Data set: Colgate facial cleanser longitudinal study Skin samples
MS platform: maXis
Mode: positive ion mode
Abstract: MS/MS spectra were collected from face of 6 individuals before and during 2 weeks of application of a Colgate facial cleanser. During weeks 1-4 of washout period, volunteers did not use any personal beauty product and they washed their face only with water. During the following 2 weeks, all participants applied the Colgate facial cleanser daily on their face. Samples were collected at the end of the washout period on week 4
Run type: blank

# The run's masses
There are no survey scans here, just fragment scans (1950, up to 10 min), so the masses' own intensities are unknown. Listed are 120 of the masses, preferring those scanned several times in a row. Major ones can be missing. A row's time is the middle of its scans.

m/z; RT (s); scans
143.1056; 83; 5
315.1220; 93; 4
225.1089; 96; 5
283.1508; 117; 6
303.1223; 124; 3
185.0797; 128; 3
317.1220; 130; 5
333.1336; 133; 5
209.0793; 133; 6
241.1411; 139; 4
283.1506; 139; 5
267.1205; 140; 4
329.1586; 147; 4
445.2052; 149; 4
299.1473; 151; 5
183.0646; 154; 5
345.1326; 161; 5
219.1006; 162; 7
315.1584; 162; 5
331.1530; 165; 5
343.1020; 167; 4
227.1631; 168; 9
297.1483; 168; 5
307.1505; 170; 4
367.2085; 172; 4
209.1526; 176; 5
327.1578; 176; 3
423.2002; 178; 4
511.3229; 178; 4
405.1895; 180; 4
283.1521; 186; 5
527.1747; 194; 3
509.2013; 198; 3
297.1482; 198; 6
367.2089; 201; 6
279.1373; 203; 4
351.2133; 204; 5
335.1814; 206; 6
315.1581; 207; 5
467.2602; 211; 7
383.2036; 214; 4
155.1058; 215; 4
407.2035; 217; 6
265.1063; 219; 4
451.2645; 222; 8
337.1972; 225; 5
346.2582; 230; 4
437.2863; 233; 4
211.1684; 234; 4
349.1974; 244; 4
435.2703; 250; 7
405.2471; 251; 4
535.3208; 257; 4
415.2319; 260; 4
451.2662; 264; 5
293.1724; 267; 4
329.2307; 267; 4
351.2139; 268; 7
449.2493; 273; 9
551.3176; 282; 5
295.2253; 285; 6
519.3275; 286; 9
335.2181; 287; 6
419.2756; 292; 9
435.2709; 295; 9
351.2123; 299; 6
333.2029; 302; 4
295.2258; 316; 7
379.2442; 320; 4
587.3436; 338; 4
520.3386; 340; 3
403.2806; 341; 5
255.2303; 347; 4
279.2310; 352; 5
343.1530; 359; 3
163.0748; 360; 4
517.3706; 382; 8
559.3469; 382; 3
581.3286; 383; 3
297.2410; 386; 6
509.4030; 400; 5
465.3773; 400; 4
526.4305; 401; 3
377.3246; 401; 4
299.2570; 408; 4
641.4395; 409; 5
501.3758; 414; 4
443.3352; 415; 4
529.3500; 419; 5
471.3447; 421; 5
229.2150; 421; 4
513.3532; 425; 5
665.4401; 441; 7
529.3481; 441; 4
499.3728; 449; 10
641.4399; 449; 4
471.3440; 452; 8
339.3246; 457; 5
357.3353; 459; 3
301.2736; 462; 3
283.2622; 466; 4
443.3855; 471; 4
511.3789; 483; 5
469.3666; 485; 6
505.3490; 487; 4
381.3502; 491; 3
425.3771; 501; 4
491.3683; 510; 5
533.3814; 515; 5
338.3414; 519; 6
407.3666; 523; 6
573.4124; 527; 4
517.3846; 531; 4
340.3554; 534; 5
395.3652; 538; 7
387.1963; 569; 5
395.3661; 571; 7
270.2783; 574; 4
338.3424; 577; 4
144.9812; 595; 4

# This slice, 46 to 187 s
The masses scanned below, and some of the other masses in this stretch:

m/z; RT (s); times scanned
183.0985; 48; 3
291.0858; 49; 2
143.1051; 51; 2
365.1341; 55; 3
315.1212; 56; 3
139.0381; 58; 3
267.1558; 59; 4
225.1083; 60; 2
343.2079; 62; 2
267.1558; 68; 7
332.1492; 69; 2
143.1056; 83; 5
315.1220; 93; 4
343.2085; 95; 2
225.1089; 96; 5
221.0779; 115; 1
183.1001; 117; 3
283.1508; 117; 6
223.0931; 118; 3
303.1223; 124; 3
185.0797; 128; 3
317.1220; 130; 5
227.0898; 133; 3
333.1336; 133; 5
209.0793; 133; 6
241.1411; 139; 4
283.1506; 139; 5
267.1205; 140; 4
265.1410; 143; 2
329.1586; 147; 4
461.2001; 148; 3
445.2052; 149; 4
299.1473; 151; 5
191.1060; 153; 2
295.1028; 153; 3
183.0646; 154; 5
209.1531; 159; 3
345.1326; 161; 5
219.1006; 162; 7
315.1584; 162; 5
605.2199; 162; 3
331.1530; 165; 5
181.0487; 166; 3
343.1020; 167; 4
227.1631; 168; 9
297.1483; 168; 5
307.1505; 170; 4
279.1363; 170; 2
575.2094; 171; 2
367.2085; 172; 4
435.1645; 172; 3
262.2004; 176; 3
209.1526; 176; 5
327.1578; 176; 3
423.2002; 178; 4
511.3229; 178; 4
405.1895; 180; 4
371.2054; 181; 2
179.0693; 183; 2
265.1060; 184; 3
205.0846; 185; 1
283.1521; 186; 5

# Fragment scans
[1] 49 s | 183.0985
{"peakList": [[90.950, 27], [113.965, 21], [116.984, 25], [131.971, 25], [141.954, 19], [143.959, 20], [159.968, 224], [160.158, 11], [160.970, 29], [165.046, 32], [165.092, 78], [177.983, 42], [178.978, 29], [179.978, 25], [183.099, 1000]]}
Likely inorganic or metal-containing ion. This scan alone may not settle the call.

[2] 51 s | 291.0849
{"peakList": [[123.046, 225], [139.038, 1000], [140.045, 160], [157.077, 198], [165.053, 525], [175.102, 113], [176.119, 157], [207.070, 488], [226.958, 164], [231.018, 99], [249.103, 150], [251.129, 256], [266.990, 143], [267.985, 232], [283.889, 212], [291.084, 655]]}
Ion C15H15O6+, likely [M+H]+ of C15H14O6; structure open.

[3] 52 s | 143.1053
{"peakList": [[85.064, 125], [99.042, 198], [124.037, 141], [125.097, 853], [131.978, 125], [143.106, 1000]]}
Tentative composition C8H15O2+. This scan alone may not settle the call.
Peak assignments:
143.106 = precursor
125.097 = C8H13O+ (loss of H2O)
85.064 = C5H9O+ (loss of C3H6O)
Candidates for C8H14O2 [M+H]+, with the chance of each:
25% Cyclohexylacetic acid, O=C(O)CC1CCCCC1
6% 3-propan-2-ylpent-4-enoic acid, C=CC(CC(=O)O)C(C)C
3% 5-hydroxy-3,5-dimethylhex-3-en-2-one, CC(=O)C(C)=CC(C)(C)O
66% not listed

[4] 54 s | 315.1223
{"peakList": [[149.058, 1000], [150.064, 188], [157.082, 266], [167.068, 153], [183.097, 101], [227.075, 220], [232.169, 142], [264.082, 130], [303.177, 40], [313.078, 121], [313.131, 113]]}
Tentative composition C18H19O5+. Much of the strong signal is not assigned to this ion.

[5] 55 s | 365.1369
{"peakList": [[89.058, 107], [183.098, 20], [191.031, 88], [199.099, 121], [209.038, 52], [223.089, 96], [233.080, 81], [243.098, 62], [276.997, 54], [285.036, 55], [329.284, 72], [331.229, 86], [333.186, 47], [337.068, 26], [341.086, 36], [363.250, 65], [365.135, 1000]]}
Tentative composition C20H22NaO5+. Another ion of the same compound would help confirm this.

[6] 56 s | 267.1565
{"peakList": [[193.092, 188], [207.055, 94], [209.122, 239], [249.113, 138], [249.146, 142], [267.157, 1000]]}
Tentative composition C15H23O4+. This scan alone may not settle the call.

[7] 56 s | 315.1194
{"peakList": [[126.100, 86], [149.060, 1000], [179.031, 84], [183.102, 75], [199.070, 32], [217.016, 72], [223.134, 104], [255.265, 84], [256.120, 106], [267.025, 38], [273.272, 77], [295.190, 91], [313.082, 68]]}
[M+H]+ of C18H18O5; a weak lead is Diethylene glycol dibenzoate, O=C(OCCOCCOC(=O)c1ccccc1)c1ccccc1 or something close to it. This scan alone may not settle the call.
Peak assignments:
183.102 = C10H15O3+
149.060 = C9H9O2+
Candidates for C18H18O5 [M+H]+, with the chance of each:
34% Diethylene glycol dibenzoate, O=C(OCCOCCOC(=O)c1ccccc1)c1ccccc1
66% not listed

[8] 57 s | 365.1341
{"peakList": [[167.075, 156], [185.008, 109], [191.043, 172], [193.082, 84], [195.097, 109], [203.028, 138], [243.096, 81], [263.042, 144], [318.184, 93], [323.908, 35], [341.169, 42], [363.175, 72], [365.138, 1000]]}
Tentative composition C20H22NaO5+. Another ion of the same compound would help confirm this.

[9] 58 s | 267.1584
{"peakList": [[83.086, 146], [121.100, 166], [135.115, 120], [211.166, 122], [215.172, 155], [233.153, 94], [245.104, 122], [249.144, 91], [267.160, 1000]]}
Tentative composition C15H23O4+.

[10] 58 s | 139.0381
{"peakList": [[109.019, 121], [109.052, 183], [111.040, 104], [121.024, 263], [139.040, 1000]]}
Tentative composition C7H7O3+.

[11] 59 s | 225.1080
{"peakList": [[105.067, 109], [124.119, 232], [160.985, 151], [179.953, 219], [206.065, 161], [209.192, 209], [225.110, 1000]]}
Tentative composition C10H18NaO4+. This scan alone may not settle the call.

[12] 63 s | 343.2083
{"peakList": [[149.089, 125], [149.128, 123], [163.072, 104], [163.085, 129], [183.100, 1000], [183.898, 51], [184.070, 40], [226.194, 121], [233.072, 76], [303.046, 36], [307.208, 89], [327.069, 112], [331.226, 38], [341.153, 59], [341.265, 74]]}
Ion formula C16H32NaO6+; adduct and structure open. This scan alone may not settle the call.
Peak assignments:
183.100 = C8H16NaO3+

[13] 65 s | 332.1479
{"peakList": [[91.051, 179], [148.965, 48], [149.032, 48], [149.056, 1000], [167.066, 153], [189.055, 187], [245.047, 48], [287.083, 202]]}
Ion formula C18H22NO5+; adduct and structure open. This scan alone may not settle the call. Much of the strong signal is not assigned to this ion.

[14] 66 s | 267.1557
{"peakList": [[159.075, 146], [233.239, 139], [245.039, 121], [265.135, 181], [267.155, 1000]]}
Tentative composition C13H24NaO4+. This scan alone may not settle the call.

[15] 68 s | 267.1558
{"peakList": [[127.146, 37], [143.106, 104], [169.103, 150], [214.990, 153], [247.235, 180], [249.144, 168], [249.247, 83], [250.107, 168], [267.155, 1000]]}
Tentative composition C13H24NaO4+. This scan alone may not settle the call.

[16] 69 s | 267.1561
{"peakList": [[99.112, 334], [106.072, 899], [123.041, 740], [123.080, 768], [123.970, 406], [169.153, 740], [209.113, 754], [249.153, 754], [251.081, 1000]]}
Tentative composition C15H23O4+. This scan alone may not settle the call.

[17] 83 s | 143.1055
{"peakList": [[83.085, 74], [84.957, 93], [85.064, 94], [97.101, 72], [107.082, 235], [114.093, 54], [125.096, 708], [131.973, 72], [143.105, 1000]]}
Ion C8H15O2+, likely [M+H]+ of C8H14O2; structure open. Likely class: Lactones.
Peak assignments:
143.105 = precursor
125.096 = C8H13O+ (loss of H2O)
97.101 = C7H13+ (loss of CH2O2)
85.064 = C5H9O+ (loss of C3H6O)
83.085 = C6H11+ (loss of C2H4O2)
Candidates for C8H14O2 [M+H]+, with the chance of each:
21% CCCC1CCCC(=O)O1
12% gamma-Octanolactone, CCCCC1CCC(=O)O1
67% not listed

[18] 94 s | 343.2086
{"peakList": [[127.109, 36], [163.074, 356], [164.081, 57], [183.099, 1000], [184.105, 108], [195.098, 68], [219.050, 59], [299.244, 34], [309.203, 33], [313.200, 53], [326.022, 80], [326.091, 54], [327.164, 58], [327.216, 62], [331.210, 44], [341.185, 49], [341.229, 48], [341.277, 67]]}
Ion formula C16H32NaO6+; adduct and structure open.
Peak assignments:
313.200 = C15H30NaO5+ (loss of CH2O)
195.098 = C9H16NaO3+
183.099 = C8H16NaO3+

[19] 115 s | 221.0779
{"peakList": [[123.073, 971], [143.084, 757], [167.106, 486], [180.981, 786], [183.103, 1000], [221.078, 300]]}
Tentative composition C10H14NaO4+. Another ion of the same compound would help confirm this. Much of the strong signal is not assigned to this ion.

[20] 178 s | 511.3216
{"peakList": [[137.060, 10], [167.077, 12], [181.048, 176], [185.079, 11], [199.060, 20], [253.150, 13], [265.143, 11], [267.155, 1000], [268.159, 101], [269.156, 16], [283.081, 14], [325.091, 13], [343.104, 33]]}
Ion formula C26H48NaO8+; adduct and structure open.
Peak assignments:
267.155 = C13H24NaO4+
181.048 = C7H10NaO4+

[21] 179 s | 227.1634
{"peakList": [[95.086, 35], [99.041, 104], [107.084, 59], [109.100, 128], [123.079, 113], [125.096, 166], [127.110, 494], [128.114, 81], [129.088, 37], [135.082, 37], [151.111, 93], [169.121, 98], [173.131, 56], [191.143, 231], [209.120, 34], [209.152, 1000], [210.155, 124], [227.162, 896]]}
Ion formula C13H23O3+; adduct and structure open.
Peak assignments:
227.162 = precursor
209.152 = C13H21O2+ (loss of H2O)
191.143 = C13H19O+ (loss of 2 H2O)
173.131 = C13H17+ (loss of 3 H2O)
169.121 = C10H17O2+ (loss of C3H6O)
151.111 = C10H15O+ (loss of C3H8O2)
127.110 = C8H15O+
125.096 = C8H13O+
109.100 = C8H13+
107.084 = C8H11+

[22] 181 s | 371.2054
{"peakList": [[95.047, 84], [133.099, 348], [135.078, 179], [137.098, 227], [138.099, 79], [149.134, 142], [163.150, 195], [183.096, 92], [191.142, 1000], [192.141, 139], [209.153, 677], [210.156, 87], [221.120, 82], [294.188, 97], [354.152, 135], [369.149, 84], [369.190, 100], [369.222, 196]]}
Ion formula C19H31O7+; adduct and structure open.
Peak assignments:
209.153 = C13H21O2+
191.142 = C13H19O+

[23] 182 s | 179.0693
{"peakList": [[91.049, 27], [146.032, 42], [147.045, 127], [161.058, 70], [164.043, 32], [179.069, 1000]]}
Ion C10H11O3+, likely [M+H]+ of C10H10O3; structure open.
Peak assignments:
179.069 = precursor
161.058 = C10H9O2+ (loss of H2O)
147.045 = C9H7O2+ (loss of CH4O)
Candidates for C10H10O3 [M+H]+, with the chance of each:
9% Coniferyl aldehyde, COc1cc(C=CC=O)ccc1O
6% 3-(3-hydroxy-4-methoxyphenyl)prop-2-enal, COc1ccc(C=CC=O)cc1O
3% 6-hydroxy-5-methoxy-2,3-dihydroinden-1-one, COc1cc2c(cc1O)C(=O)CC2
82% not listed

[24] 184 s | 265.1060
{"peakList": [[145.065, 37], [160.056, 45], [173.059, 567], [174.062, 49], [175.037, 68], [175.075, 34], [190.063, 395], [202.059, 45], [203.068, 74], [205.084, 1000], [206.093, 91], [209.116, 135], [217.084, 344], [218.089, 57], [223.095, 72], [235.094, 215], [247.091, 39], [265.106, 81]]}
Ion formula C14H17O5+; adduct and structure open.
Peak assignments:
265.106 = precursor
235.094 = C13H15O4+ (loss of CH2O)
223.095 = C12H15O4+ (loss of C2H2O)
217.084 = C13H13O3+ (loss of CH4O2)
209.116 = C12H17O3+ (loss of C2O2)
205.084 = C12H13O3+ (loss of C2H4O2)
175.037 = C10H7O3+ (loss of C4H10O2)
173.059 = C11H9O2+ (loss of C3H8O3)

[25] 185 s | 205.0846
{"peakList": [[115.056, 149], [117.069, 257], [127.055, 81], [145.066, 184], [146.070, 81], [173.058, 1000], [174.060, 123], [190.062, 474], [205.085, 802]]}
Ion formula C12H13O3+; adduct and structure open.
Peak assignments:
205.085 = precursor
173.058 = C11H9O2+ (loss of CH4O)
127.055 = C10H7+ (loss of C2H6O3)
117.069 = C9H9+ (loss of C3H4O3)

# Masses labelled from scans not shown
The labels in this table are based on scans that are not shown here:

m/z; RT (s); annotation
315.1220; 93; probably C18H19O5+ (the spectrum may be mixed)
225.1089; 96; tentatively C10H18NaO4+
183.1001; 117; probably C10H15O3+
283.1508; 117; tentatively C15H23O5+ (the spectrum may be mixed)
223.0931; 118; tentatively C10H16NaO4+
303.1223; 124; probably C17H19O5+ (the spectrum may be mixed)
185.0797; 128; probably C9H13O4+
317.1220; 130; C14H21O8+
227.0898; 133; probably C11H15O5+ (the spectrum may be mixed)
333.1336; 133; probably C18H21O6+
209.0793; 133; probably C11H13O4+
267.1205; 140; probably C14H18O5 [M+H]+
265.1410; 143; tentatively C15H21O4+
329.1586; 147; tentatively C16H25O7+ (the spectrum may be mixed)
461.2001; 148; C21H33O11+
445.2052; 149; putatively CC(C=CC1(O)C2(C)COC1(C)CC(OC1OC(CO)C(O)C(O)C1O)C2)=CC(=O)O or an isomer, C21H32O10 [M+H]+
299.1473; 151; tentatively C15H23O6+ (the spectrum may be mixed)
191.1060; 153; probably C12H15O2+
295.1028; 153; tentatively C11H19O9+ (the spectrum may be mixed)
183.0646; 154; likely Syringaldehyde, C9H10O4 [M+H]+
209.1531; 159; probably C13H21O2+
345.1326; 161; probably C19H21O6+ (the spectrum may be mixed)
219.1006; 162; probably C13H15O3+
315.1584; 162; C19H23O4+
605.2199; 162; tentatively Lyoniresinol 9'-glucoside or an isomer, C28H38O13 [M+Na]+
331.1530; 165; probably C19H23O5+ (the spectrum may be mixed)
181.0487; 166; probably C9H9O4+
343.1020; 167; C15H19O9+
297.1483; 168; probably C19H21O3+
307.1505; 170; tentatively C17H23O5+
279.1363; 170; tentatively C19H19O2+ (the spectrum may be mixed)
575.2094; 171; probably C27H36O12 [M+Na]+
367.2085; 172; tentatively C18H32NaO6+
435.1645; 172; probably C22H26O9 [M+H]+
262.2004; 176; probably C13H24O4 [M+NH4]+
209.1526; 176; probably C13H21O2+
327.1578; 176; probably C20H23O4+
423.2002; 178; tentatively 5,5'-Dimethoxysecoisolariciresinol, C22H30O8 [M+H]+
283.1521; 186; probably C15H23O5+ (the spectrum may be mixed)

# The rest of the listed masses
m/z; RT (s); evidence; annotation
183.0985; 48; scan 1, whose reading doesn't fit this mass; unlabelled
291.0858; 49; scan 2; probably C15H14O6 [M+H]+
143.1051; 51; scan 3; tentatively C8H15O2+
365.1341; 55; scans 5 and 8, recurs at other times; tentatively C20H22NaO5+ (perhaps background, or a peak's tail)
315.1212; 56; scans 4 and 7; tentatively Diethylene glycol dibenzoate or an isomer, C18H18O5 [M+H]+, usually a lab contaminant
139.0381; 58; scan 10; tentatively C7H7O3+
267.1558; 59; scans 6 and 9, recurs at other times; tentatively C15H23O4+ (perhaps background, or a peak's tail)
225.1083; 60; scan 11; tentatively C10H18NaO4+
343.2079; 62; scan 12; probably C16H32NaO6+
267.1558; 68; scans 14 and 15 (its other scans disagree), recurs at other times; tentatively C13H24NaO4+ (perhaps background, or a peak's tail)
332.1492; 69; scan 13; probably C18H22NO5+ (the spectrum may be mixed)
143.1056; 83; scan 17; probably C8H14O2 [M+H]+
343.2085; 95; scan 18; C16H32NaO6+
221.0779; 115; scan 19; tentatively C10H14NaO4+ (the spectrum may be mixed)
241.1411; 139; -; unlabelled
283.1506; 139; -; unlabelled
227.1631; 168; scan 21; C13H23O3+
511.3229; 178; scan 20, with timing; probably [2M+Na]+ of the molecule that gives 262.2004 (C13H24O4)
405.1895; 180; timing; probably [M+H-H2O]+ of the molecule that gives 423.2002 (tentatively 5,5'-Dimethoxysecoisolariciresinol)
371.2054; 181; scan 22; C19H31O7+
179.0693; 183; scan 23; probably C10H10O3 [M+H]+
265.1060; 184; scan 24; C14H17O5+
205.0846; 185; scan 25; C12H13O3+

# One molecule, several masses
- At 176 s, 2 masses probably come from one molecule, C13H24O4: 262.2004 [M+NH4]+ and 511.3229 [2M+Na]+.
- At 178 s, 2 masses probably come from one molecule, tentatively 5,5'-Dimethoxysecoisolariciresinol (C22H30O8): 423.2002 [M+H]+ and 405.1895 [M+H-H2O]+.